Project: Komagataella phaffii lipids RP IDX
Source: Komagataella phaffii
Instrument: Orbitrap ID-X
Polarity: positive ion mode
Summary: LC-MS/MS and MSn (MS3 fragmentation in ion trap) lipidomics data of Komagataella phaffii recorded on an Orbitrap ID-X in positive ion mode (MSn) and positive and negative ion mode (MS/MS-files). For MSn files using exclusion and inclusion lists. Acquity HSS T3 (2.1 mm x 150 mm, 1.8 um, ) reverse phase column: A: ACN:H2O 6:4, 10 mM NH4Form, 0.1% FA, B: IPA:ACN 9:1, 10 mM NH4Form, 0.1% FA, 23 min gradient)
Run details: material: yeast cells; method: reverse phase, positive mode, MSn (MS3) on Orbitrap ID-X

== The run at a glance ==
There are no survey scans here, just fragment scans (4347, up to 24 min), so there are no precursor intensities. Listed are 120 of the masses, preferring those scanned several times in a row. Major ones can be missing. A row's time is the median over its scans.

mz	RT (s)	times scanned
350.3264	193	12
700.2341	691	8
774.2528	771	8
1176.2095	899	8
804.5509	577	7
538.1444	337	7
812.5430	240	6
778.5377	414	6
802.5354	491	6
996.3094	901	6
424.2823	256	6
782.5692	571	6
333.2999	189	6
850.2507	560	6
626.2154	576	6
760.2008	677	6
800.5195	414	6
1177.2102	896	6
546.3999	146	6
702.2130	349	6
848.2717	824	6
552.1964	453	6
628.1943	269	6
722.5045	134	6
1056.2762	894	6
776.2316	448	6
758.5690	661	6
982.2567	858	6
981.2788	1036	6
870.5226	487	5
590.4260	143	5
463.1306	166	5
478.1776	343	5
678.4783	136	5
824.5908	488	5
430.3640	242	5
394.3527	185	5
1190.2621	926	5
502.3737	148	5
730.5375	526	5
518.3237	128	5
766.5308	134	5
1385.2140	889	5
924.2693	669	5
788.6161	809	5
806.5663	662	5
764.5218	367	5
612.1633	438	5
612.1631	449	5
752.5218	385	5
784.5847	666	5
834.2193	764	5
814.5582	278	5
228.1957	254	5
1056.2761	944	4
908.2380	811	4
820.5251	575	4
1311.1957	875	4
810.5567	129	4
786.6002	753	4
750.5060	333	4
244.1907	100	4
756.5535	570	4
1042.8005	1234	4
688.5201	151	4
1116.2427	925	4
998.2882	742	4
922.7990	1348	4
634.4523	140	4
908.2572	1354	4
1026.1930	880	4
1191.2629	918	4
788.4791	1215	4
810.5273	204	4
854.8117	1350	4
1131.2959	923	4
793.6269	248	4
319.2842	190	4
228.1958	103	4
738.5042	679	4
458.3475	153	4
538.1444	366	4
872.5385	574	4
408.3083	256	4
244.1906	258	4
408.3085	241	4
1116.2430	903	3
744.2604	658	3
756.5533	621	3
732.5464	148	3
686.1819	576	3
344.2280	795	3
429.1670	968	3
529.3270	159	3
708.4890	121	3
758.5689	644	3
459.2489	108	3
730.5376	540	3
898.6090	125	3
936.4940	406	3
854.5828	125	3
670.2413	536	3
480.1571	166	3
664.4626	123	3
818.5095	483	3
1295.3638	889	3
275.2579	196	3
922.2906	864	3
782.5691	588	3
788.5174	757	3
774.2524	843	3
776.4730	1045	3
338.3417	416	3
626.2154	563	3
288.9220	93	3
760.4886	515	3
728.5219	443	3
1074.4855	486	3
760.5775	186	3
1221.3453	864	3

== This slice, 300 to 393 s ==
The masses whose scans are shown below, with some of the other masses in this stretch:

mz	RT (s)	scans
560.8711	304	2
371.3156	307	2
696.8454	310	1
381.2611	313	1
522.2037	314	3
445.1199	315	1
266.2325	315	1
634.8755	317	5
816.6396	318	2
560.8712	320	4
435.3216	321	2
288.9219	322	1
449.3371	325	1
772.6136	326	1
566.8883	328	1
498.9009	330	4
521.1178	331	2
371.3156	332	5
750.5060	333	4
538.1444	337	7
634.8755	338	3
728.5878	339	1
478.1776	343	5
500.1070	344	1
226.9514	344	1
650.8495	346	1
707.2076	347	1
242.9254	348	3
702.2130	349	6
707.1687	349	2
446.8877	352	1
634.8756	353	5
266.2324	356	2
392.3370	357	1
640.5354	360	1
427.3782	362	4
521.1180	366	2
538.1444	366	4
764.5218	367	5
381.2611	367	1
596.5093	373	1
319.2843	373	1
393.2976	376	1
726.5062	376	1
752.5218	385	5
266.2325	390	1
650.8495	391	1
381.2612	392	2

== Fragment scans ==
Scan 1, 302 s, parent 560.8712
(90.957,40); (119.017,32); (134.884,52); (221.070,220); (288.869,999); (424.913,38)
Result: Reads as inorganic or metal-containing ion. Estimated probability 0.65.

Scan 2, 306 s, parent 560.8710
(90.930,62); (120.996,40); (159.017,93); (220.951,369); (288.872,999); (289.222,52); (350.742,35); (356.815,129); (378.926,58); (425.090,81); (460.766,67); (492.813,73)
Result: Reads as inorganic or metal-containing ion. Estimated probability 0.65.

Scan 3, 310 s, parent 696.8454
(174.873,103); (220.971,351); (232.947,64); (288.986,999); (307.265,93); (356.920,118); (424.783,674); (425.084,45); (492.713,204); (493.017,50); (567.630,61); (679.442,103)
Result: Reads as inorganic or metal-containing ion. Estimated probability 0.65.

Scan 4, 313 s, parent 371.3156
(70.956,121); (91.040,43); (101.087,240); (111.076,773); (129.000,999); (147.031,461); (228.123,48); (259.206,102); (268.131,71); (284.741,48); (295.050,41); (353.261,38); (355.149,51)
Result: Ion formula C22H43O4+; adduct and structure open. This scan alone may not settle the call. Much of the strong signal is not assigned to this ion.

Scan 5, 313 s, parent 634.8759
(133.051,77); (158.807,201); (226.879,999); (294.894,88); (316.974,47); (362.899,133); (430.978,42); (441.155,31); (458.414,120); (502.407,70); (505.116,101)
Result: Reads as salt cluster ion. Estimated probability 0.65.

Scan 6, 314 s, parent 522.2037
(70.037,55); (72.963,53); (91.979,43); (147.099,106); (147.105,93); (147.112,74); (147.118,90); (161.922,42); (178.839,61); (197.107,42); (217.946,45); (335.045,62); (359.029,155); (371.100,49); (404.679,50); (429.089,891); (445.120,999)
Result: Reads as siloxane background ion. Estimated probability 0.95.

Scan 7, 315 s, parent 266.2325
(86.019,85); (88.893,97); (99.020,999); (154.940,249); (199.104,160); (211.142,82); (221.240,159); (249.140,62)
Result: Ion formula C13H32NO4+; adduct and structure open. This ion alone may not settle the call. Much of the strong signal is not assigned to this ion.

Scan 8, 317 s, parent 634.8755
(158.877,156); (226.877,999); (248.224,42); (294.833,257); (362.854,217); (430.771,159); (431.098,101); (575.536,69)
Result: Reads as salt cluster ion. Estimated probability 0.65.

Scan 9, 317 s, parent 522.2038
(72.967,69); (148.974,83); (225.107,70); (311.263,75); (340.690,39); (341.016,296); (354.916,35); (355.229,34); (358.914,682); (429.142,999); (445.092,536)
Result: Reads as siloxane background ion. This scan alone may not settle the call. Estimated probability 0.93.

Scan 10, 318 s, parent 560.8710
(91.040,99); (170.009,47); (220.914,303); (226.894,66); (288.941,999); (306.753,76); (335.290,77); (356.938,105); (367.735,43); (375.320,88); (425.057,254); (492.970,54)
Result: Reads as inorganic or metal-containing ion. Estimated probability 0.65.

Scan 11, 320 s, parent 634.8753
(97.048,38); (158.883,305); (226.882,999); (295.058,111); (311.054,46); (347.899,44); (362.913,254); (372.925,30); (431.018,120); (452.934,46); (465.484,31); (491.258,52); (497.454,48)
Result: Reads as salt cluster ion. Estimated probability 0.65.

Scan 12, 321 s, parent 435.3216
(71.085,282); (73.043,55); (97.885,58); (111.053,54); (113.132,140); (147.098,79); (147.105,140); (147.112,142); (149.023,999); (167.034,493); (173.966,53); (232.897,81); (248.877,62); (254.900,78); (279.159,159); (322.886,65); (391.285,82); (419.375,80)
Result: Fragments with one fitting formula: 147.112 C6H15N2O2+, 113.132 C8H17+, 71.085 C5H11+.

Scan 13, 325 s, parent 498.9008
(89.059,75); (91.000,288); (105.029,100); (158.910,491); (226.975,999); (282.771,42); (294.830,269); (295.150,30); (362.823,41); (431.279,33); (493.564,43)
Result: Reads as salt cluster ion. This scan alone may not settle the call. Estimated probability 0.78.

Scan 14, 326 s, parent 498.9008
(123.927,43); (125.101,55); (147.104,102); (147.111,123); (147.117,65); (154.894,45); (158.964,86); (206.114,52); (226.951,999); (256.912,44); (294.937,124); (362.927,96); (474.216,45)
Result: Reads as salt cluster ion. Estimated probability 0.80.

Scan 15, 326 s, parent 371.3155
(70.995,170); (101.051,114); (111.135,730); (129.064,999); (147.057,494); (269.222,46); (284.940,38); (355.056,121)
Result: Ion formula C22H43O4+; adduct and structure open. This scan alone may not settle the call. Much of the strong signal is not assigned to this ion.

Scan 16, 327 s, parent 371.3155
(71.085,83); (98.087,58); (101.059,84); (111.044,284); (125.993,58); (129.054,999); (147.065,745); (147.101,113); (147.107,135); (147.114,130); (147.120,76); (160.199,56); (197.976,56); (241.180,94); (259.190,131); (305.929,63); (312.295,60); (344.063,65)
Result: Peaks explained: 147.065 C6H11O4+, 129.054 C6H9O3+. Likely formula C22H42O4 ([M+H]+, ion C22H43O4+). Estimated probability 0.94. Likely class: Fatty Acyls.

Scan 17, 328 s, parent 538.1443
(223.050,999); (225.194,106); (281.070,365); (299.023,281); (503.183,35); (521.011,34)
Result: Reads as siloxane background ion. This scan alone may not settle the call. Estimated probability 0.93.

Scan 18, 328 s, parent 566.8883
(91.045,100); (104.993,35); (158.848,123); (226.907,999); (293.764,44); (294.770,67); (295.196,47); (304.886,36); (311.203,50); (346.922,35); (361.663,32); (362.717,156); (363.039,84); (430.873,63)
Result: Reads as salt cluster ion. Estimated probability 0.65.

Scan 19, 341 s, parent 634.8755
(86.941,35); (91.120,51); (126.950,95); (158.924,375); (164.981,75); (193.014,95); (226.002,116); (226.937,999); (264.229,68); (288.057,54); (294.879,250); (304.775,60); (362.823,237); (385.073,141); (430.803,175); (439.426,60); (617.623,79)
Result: Reads as salt cluster ion. Estimated probability 0.65.

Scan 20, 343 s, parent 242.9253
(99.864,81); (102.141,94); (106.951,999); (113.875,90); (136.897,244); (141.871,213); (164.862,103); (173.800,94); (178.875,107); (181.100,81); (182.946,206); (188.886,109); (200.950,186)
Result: Reads as inorganic or metal-containing ion. Estimated probability 0.65.

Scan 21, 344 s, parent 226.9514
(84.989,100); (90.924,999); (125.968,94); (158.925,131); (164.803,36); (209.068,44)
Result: Reads as salt cluster ion. Estimated probability 0.65.

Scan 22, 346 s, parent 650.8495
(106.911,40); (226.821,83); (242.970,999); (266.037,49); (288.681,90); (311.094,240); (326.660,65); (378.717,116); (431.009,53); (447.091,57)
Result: Reads as inorganic or metal-containing ion. Estimated probability 0.65.

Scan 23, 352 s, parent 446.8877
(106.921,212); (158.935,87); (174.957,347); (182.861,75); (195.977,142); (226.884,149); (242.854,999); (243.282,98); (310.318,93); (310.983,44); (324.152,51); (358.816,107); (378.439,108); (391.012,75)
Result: Reads as inorganic or metal-containing ion. Estimated probability 0.65.

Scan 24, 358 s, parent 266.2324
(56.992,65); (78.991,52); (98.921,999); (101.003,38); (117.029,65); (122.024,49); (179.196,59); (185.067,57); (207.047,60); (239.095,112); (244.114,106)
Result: Tentative composition C13H32NO4+. This ion alone may not settle the call. Much of the strong signal is not assigned to this ion.

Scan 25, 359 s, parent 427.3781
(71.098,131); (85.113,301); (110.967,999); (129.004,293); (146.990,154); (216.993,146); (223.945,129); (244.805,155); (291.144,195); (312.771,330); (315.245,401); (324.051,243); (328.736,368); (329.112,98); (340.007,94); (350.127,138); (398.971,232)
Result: Ion formula C26H51O4+; adduct and structure open. This scan alone may not settle the call. Much of the strong signal is not assigned to this ion.

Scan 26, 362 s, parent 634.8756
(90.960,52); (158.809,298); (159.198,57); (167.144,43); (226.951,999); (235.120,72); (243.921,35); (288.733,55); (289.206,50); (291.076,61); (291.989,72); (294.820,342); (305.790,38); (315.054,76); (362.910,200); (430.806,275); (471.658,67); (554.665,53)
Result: Reads as salt cluster ion. Estimated probability 0.65.

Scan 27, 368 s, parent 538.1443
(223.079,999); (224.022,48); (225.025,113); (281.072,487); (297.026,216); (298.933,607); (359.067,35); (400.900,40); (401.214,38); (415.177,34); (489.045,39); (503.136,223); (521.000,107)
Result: Reads as siloxane background ion. This scan alone may not settle the call. Estimated probability 0.93.

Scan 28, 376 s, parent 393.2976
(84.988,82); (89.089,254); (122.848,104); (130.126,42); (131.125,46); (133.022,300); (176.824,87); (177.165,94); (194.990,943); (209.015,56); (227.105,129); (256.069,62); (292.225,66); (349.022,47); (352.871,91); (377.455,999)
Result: Tentative composition C22H42NaO4+. This ion alone may not settle the call. Much of the strong signal is not assigned to this ion.

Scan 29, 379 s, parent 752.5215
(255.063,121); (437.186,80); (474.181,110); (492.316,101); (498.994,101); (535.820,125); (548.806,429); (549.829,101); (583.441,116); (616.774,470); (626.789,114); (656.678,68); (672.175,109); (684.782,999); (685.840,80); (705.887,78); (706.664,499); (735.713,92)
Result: Tentative composition C42H75NO8P+. This ion alone may not settle the call. Much of the strong signal is not assigned to this ion.

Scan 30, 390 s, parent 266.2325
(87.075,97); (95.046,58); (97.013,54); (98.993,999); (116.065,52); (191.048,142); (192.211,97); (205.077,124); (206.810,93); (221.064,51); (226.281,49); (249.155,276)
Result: Ion formula C13H32NO4+; adduct and structure open. This ion alone may not settle the call. Much of the strong signal is not assigned to this ion.

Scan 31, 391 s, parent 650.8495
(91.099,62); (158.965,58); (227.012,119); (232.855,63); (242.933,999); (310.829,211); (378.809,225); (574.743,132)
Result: Reads as inorganic or metal-containing ion. Estimated probability 0.65.

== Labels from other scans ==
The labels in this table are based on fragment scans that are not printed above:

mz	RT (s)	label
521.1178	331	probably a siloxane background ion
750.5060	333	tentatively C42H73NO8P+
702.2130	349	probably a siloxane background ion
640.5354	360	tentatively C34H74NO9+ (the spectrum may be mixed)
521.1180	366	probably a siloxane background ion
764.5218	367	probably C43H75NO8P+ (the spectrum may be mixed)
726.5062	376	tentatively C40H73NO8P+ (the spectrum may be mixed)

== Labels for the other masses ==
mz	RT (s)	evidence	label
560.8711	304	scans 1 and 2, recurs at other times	probably an inorganic or metal-containing ion (perhaps background, or a peak's tail)
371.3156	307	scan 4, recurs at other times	probably C22H43O4+ (the spectrum may be mixed) (perhaps background, or a peak's tail)
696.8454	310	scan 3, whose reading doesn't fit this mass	unassigned
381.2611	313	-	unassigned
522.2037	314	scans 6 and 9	probably a siloxane background ion
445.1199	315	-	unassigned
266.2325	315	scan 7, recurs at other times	probably C13H32NO4+ (the spectrum may be mixed) (perhaps background, or a peak's tail)
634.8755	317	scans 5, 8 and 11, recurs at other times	probably a salt cluster ion (perhaps background, or a peak's tail)
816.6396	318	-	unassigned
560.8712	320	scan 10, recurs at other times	probably an inorganic or metal-containing ion (perhaps background, or a peak's tail)
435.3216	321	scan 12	unassigned
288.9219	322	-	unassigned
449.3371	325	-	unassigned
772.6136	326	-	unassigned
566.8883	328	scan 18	probably a salt cluster ion
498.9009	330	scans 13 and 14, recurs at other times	probably a salt cluster ion (perhaps background, or a peak's tail)
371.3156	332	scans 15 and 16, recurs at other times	probably C22H42O4 [M+H]+ (perhaps background, or a peak's tail)
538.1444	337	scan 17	probably a siloxane background ion
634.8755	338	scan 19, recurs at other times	probably a salt cluster ion (perhaps background, or a peak's tail)
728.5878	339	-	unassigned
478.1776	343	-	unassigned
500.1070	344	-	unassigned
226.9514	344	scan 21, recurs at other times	probably a salt cluster ion (perhaps background, or a peak's tail)
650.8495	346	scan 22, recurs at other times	probably an inorganic or metal-containing ion (perhaps background, or a peak's tail)
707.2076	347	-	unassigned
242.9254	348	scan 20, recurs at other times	probably an inorganic or metal-containing ion (perhaps background, or a peak's tail)
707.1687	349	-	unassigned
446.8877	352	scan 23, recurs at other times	probably an inorganic or metal-containing ion (perhaps background, or a peak's tail)
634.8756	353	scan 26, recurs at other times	probably a salt cluster ion (perhaps background, or a peak's tail)
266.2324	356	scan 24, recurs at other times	tentatively C13H32NO4+ (the spectrum may be mixed) (perhaps background, or a peak's tail)
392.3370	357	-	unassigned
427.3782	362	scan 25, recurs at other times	probably C26H51O4+ (the spectrum may be mixed) (perhaps background, or a peak's tail)
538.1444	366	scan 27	probably a siloxane background ion
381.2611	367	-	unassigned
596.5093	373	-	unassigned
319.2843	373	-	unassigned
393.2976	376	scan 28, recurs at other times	tentatively C22H42NaO4+ (the spectrum may be mixed) (perhaps background, or a peak's tail)
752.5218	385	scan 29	tentatively C42H75NO8P+ (the spectrum may be mixed)
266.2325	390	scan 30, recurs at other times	probably C13H32NO4+ (the spectrum may be mixed) (perhaps background, or a peak's tail)
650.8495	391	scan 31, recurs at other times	probably an inorganic or metal-containing ion (perhaps background, or a peak's tail)
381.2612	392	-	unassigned